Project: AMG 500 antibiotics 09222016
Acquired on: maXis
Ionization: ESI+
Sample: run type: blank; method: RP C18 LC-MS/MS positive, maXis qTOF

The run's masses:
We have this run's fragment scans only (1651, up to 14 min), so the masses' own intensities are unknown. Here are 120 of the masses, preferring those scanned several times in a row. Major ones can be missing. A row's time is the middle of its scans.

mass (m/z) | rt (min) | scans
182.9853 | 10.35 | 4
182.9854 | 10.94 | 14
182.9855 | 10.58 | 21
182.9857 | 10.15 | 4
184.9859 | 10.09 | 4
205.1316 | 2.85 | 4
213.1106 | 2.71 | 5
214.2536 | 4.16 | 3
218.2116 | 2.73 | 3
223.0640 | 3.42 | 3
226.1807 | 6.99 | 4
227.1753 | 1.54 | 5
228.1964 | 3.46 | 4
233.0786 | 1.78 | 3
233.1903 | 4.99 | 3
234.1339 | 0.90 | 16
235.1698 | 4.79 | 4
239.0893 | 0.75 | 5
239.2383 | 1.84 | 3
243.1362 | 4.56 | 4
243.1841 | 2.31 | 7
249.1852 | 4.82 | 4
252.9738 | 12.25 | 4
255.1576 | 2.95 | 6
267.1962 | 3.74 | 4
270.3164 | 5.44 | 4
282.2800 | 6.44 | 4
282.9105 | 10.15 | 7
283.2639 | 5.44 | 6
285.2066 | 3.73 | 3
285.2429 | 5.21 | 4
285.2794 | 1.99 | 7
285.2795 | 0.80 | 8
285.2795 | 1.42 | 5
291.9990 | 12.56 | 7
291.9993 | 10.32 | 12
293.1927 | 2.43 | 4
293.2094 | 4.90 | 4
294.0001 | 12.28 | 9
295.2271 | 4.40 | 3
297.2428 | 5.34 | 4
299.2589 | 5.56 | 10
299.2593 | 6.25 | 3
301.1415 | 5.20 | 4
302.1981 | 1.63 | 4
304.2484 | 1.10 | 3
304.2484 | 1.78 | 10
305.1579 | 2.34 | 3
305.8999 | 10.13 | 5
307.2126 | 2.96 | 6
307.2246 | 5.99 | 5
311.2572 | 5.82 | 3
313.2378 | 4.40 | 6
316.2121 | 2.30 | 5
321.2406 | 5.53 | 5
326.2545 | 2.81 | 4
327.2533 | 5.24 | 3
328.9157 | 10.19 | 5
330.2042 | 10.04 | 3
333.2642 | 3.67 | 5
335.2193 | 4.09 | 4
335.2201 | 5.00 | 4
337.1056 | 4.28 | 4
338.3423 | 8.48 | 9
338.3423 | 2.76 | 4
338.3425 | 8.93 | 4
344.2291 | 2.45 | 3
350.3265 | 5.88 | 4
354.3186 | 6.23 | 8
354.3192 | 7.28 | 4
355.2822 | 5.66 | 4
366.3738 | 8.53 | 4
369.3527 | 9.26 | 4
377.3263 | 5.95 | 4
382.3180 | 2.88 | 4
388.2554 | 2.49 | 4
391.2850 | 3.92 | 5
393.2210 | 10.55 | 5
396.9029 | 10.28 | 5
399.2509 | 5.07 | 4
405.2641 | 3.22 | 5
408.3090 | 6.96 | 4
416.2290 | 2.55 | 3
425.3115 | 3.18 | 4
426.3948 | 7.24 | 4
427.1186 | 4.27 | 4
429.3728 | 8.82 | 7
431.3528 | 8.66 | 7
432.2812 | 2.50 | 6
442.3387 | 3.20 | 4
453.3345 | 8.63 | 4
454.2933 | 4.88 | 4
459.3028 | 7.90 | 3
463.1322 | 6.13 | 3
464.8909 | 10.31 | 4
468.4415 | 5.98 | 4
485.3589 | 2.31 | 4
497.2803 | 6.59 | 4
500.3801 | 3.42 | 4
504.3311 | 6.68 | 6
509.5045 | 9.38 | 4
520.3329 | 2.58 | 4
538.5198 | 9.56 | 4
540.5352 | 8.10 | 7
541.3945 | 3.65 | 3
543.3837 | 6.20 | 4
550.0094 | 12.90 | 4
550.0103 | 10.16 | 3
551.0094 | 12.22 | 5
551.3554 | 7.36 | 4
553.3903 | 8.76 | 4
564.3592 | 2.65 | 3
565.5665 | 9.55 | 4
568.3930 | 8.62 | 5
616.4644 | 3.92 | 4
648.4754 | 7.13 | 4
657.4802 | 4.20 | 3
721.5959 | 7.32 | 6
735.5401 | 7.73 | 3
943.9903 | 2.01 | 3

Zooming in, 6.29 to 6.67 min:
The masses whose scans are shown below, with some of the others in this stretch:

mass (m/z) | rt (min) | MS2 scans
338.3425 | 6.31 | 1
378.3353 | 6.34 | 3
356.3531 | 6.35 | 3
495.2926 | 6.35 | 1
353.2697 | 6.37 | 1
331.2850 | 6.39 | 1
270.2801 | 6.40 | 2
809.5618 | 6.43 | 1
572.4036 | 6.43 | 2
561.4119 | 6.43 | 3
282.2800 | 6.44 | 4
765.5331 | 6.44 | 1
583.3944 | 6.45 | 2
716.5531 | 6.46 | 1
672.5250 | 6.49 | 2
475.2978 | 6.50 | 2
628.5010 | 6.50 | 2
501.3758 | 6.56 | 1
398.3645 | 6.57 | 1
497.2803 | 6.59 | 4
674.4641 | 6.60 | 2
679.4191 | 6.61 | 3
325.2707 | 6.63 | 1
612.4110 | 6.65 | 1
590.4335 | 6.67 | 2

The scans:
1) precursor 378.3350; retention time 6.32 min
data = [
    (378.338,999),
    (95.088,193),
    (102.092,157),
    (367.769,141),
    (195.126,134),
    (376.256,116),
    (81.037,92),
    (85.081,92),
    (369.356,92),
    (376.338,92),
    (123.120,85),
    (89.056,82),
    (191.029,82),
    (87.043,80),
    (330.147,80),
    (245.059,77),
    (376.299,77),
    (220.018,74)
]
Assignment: Fragments with one fitting formula: 102.092 C5H12NO+, 87.043 C4H7O2+.

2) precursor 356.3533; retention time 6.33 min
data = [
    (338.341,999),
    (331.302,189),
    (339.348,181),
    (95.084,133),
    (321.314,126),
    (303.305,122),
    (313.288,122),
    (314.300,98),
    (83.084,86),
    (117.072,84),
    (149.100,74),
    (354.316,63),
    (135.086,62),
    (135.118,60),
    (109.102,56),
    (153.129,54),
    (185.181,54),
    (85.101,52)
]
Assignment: Likely formula C22H45NO2 ([M+H]+, ion C22H46NO2+).
Peak assignments: 85.101 C6H13+ | 109.102 C8H13+ | 303.305 C22H39+ | 321.314 C22H41O+ | 338.341 C22H44NO+

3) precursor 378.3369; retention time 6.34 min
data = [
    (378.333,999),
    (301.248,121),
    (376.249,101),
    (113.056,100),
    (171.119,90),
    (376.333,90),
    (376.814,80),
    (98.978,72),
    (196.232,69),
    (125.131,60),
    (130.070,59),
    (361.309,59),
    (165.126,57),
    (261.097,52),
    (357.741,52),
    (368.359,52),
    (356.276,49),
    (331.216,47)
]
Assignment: Comes out with scan 2, and the two masses fit one molecule, C22H45NO2, as [M+H]+ there and [M+Na]+ here. The ion is then C22H45NNaO2+.

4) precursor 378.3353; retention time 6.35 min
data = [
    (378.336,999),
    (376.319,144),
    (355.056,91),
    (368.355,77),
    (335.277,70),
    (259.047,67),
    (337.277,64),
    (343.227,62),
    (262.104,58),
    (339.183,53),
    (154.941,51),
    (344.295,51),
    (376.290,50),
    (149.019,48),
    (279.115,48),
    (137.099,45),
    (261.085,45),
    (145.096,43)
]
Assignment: Elutes with scan 2, and together they fit one molecule, C22H45NO2, as [M+H]+ there and [M+Na]+ here. So this ion is probably C22H45NNaO2+.

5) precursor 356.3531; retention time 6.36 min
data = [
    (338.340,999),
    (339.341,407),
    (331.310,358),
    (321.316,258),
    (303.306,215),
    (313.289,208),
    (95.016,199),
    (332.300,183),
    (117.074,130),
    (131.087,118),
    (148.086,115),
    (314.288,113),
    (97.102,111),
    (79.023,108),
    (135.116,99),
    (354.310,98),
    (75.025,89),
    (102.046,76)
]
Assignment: Likely formula C22H45NO2 ([M+H]+, ion C22H46NO2+).

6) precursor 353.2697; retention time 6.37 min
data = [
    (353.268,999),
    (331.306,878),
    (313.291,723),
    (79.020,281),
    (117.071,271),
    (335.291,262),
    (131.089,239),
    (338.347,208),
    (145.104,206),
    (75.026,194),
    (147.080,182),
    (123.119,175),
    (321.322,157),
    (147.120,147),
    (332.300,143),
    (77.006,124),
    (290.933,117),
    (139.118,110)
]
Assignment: No annotation.

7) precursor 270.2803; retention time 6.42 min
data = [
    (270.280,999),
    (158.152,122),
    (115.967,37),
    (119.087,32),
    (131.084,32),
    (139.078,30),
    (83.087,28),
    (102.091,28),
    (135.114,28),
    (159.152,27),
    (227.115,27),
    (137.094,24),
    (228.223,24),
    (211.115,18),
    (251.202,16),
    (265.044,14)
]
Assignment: Ion formula probably C17H36NO+. This scan alone may not settle the call.

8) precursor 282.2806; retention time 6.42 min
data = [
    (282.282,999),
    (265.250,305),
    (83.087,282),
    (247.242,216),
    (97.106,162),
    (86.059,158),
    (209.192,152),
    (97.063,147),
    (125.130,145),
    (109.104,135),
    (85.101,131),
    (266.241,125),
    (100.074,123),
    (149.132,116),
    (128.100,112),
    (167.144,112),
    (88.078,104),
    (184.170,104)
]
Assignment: Mass differences fit H2O + NH3 to 247.242. Fragments with one fitting formula: 167.144 C11H19O+, 85.101 C6H13+.

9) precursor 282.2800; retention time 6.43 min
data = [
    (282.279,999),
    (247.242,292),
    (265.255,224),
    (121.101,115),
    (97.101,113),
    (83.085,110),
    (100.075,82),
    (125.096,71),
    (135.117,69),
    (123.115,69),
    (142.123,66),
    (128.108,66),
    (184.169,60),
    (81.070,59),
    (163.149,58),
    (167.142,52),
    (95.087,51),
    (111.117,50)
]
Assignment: A weak lead: FA 18:1 amide, C18H35NO, [M+H]+.
Peak assignments: 81.070 C6H9+ | 83.085 C6H11+ | 97.101 C7H13+ | 100.075 C5H10NO+ | 111.117 C8H15+ | 121.101 C9H13+ | 125.096 C8H13O+ | 128.108 C7H14NO+ | 135.117 C10H15+ | 142.123 C8H16NO+ | 167.142 C11H19O+ | 184.169 C11H22NO+ | 247.242 C18H31+ | 282.279 precursor

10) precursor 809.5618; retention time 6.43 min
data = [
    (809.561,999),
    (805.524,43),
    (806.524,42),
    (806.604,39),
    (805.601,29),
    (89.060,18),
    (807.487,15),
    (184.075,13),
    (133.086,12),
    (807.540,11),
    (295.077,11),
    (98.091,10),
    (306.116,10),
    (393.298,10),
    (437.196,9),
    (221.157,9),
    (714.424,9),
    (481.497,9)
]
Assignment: Fragments with one fitting formula: 89.060 C4H9O2+.

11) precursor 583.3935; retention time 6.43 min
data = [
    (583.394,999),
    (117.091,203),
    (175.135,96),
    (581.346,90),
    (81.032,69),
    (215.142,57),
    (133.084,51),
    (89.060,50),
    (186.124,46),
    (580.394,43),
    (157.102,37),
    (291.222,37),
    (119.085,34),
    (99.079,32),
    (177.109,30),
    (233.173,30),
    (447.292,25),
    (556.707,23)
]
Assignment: Fragments with one fitting formula: 119.085 C9H11+, 117.091 C6H13O2+, 89.060 C4H9O2+.

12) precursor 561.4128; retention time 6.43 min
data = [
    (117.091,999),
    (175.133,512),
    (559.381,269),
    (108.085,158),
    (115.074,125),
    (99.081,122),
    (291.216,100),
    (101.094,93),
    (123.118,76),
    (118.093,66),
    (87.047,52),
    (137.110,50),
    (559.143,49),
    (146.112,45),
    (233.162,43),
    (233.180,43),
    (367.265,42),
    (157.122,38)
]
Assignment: Fragments with one fitting formula: 123.118 C9H15+, 117.091 C6H13O2+.

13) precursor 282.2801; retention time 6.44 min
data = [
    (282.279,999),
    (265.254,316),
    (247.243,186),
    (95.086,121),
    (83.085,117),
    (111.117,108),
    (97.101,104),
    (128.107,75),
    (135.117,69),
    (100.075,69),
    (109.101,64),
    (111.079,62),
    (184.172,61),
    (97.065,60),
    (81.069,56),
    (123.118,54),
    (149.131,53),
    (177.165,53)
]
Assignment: Likely formula C18H35NO ([M+H]+, ion C18H36NO+). Class: Fatty Acyls.
Peak assignments: 81.069 C6H9+ | 83.085 C6H11+ | 95.086 C7H11+ | 97.065 C6H9O+ | 97.101 C7H13+ | 100.075 C5H10NO+ | 109.101 C8H13+ | 111.117 C8H15+ | 123.118 C9H15+ | 128.107 C7H14NO+ | 135.117 C10H15+ | 247.243 C18H31+ | 282.279 precursor

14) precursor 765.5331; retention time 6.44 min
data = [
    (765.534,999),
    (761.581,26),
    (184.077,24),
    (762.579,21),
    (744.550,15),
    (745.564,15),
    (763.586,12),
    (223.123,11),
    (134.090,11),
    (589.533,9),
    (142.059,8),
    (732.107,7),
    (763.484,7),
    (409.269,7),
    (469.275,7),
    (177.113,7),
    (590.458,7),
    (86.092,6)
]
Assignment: Not annotated.

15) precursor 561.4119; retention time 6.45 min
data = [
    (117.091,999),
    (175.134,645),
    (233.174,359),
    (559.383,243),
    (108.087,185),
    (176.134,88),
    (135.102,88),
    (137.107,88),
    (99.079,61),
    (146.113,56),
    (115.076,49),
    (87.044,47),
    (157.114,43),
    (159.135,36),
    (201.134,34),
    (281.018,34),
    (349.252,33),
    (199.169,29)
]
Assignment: Fragments with one fitting formula: 137.107 C8H13N2+, 135.102 C6H15O3+.

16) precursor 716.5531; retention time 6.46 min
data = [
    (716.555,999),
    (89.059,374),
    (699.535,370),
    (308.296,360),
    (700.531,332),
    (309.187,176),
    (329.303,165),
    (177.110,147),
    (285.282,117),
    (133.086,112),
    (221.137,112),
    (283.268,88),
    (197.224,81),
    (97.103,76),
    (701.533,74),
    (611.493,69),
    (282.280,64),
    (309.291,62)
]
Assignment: The ion is C36H78NO12+. This scan alone may not settle the call.

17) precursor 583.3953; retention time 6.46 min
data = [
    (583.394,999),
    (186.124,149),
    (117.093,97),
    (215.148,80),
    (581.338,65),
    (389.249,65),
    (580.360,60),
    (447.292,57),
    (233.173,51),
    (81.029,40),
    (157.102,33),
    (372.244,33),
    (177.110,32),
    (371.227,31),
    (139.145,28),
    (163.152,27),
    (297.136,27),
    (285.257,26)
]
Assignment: Fragments with one fitting formula: 157.102 C12H13+.

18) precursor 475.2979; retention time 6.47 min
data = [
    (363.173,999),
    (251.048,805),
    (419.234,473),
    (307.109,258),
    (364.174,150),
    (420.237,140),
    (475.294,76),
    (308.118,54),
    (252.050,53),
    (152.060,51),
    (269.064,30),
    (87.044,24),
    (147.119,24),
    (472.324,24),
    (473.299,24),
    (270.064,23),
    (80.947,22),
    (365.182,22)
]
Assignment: Likely formula C28H43O4P ([M+H]+, ion C28H44O4P+). Class: Organic phosphoric acids and derivatives.
Peak assignments: 307.109 C16H20O4P+ | 363.173 C20H28O4P+ | 419.234 C24H36O4P+ | 475.294 precursor

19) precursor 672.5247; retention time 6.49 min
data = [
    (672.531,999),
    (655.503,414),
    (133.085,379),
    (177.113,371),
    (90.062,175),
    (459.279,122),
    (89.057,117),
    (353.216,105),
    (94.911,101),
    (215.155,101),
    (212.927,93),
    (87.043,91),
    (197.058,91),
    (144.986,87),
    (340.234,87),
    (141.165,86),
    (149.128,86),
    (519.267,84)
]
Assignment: Fragments with one fitting formula: 149.128 C6H17N2O2+, 141.165 C10H21+.

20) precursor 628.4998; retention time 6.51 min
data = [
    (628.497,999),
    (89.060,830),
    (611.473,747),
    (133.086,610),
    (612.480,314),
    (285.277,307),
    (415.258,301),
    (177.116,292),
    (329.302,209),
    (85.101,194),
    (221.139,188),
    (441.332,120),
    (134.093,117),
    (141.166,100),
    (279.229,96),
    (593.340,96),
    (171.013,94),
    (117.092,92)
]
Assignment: The ion is C32H70NO10+. Class: Organooxygen compounds.
Peak assignments: 85.101 C6H13+ | 89.060 C4H9O2+ | 117.092 C6H13O2+ | 133.086 C6H13O3+ | 177.116 C11H15NO+• | 221.139 C10H21O5+ | 285.277 C18H37O2+ | 611.473 C32H67O10+ | 628.497 precursor

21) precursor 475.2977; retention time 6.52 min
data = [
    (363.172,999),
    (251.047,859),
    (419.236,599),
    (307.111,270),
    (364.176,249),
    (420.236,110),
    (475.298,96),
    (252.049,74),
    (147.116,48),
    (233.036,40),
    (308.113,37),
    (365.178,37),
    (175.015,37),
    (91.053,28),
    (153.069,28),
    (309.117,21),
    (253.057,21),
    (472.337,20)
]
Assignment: Likely formula C28H43O4P ([M+H]+, ion C28H44O4P+). Class: Organic phosphoric acids and derivatives.
Peak assignments: 147.116 C11H15+ | 233.036 C12H10O3P+ | 251.047 C12H12O4P+ | 307.111 C16H20O4P+ | 363.172 C20H28O4P+ | 419.236 C24H36O4P+ | 475.298 precursor

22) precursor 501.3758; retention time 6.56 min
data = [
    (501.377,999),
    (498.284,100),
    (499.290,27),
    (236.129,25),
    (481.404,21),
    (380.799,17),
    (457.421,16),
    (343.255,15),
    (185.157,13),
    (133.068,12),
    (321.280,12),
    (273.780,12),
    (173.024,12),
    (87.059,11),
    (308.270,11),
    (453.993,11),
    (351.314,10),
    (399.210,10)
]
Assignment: The ion is C26H54NaO7+. This ion alone may not settle the call.

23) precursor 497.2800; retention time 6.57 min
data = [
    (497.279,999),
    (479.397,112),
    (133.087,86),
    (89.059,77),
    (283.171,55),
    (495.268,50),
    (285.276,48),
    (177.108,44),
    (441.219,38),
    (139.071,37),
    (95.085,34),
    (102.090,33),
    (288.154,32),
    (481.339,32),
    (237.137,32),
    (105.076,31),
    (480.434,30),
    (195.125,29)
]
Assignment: The ion is C28H43NaO4P+. This ion alone may not settle the call.

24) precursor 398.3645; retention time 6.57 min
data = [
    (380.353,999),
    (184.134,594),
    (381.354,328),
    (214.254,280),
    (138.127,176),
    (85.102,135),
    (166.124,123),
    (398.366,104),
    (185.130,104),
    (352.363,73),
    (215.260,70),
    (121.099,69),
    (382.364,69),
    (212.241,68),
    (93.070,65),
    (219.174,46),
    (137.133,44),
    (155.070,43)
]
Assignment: Ion formula probably C24H48NO3+.
Peak assignments: 85.102 C6H13+ | 93.070 C7H9+ | 137.133 C10H17+ | 138.127 C9H16N+ | 155.070 C8H11O3+ | 184.134 C10H18NO2+ | 214.254 C14H32N+ | 380.353 C24H46NO2+ | 398.366 precursor

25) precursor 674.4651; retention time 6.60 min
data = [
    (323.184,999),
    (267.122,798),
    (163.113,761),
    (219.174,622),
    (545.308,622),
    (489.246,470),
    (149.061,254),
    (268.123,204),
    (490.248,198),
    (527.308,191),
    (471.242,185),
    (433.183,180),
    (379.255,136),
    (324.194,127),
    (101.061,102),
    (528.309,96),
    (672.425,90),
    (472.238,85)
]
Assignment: Tentatively CC(C)(C)c1cc(CCC(=O)OCC(CO)(CO)COC(=O)CCc2cc(C(C)(C)C)c(O)c(C(C)(C)C)c2)cc(C(C)(C)C)c1O or a related isomer (C39H60O8, [M+NH4]+). Class: Benzene and substituted derivatives.
Possible structures for C39H60O8 [M+NH4]+ (probability): CC(C)(C)c1cc(CCC(=O)OCC(CO)(CO)COC(=O)CCc2cc(C(C)(C)C)c(O)c(C(C)(C)C)c2)cc(C(C)(C)C)c1O (0.43) | none of these (0.57)
Peak assignments: 149.061 C9H9O2+ | 163.113 C11H15O+ | 219.174 C15H23O+ | 267.122 C14H19O5+ | 323.184 C18H27O5+ | 324.194 C18H28O5+• | 433.183 C23H29O8+ | 489.246 C27H37O8+ | 545.308 C31H45O8+

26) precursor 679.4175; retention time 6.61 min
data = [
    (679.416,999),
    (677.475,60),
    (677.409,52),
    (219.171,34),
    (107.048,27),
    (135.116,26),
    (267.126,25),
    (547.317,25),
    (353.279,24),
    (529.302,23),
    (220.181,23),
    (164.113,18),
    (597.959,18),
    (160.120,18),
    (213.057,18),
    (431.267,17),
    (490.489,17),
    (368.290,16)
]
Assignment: Comes out with scan 25, and together they fit one molecule, C39H60O8, as [M+NH4]+ there and [M+Na]+ here. So this ion is probably C39H60NaO8+.

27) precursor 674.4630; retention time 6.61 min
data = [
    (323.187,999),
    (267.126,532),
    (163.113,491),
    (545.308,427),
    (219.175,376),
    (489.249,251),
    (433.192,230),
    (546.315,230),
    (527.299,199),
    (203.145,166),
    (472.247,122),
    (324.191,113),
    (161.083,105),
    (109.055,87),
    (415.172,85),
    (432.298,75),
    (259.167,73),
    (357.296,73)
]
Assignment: Ion formula probably C39H64NO8+. Class: Benzene and substituted derivatives.
Peak assignments: 161.083 C10H11NO+• | 219.175 C15H23O+ | 267.126 C17H17NO2+• | 323.187 C21H25NO2+• | 432.298 C22H42NO7+ | 472.247 C27H36O7+• | 489.249 C27H37O8+ | 545.308 C31H45O8+ | 546.315 C31H46O8+•

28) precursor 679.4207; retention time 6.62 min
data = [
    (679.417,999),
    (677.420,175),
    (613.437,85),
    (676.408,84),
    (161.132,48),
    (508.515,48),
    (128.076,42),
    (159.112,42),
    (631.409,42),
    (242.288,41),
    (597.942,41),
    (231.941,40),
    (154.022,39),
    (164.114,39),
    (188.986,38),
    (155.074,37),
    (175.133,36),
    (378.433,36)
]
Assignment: Elutes with scan 25, and together they fit one molecule, C39H60O8, as [M+NH4]+ there and [M+Na]+ here. That would make the ion C39H60NaO8+.

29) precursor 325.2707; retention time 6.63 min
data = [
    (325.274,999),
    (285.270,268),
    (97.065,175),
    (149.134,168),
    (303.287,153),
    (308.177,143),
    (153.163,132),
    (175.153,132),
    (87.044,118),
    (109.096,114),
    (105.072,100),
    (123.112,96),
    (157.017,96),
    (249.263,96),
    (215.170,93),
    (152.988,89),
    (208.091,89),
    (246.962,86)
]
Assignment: Fragments with one fitting formula: 97.065 C6H9O+, 87.044 C4H7O2+.

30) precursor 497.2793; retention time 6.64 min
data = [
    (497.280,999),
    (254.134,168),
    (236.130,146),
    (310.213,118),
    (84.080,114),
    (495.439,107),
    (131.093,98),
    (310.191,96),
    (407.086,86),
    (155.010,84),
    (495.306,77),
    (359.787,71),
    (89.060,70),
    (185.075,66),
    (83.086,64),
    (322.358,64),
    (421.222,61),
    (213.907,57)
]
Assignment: Fragments with one fitting formula: 89.060 C4H9O2+, 84.080 C5H10N+, 83.086 C6H11+.

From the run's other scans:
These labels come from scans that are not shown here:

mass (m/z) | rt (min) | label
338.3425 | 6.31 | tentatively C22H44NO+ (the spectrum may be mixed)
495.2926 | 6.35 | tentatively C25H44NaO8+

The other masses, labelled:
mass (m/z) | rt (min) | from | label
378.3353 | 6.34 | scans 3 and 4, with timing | probably [M+Na]+ of the molecule that gives 356.3531 (C22H45NO2)
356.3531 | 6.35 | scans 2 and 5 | probably C22H45NO2 [M+H]+
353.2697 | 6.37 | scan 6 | unknown
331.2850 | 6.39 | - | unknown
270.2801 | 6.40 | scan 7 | tentatively C17H36NO+
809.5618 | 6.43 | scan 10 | unknown
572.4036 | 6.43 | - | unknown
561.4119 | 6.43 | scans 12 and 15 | unknown
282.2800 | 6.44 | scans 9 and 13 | tentatively FA 18:1 amide, C18H35NO [M+H]+, usually a lab contaminant
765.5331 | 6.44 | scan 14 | unknown
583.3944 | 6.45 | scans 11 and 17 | unknown
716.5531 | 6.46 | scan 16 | probably C36H78NO12+
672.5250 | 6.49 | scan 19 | unknown
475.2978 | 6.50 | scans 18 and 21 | probably C28H43O4P [M+H]+
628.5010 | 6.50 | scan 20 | C32H70NO10+
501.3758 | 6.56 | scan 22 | probably C26H54NaO7+
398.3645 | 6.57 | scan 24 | tentatively C24H48NO3+
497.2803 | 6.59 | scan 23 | probably C28H43NaO4P+
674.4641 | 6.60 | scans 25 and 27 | tentatively CC(C)(C)c1cc(CCC(=O)OCC(CO)(CO)COC(=O)CCc2cc(C(C)(C)C)c(O)c(C(C)(C)C)c2)cc(C(C)(C)C)c1O or an isomer, C39H60O8 [M+NH4]+, usually a lab contaminant
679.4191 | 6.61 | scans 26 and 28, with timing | probably [M+Na]+ of the molecule that gives 674.4641 (C39H60O8), usually a lab contaminant
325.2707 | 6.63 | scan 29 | unknown
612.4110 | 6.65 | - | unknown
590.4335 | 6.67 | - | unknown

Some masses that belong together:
- At 6.35 min, 2 masses probably come from one molecule, C22H45NO2: 356.3531 [M+H]+ and 378.3353 [M+Na]+.
- At 6.60 min, 2 masses probably come from one molecule, tentatively CC(C)(C)c1cc(CCC(=O)OCC(CO)(CO)COC(=O)CCc2cc(C(C)(C)C)c(O)c(C(C)(C)C)c2)cc(C(C)(C)C)c1O or an isomer (C39H60O8), usually a lab contaminant: 674.4641 [M+NH4]+ and 679.4191 [M+Na]+.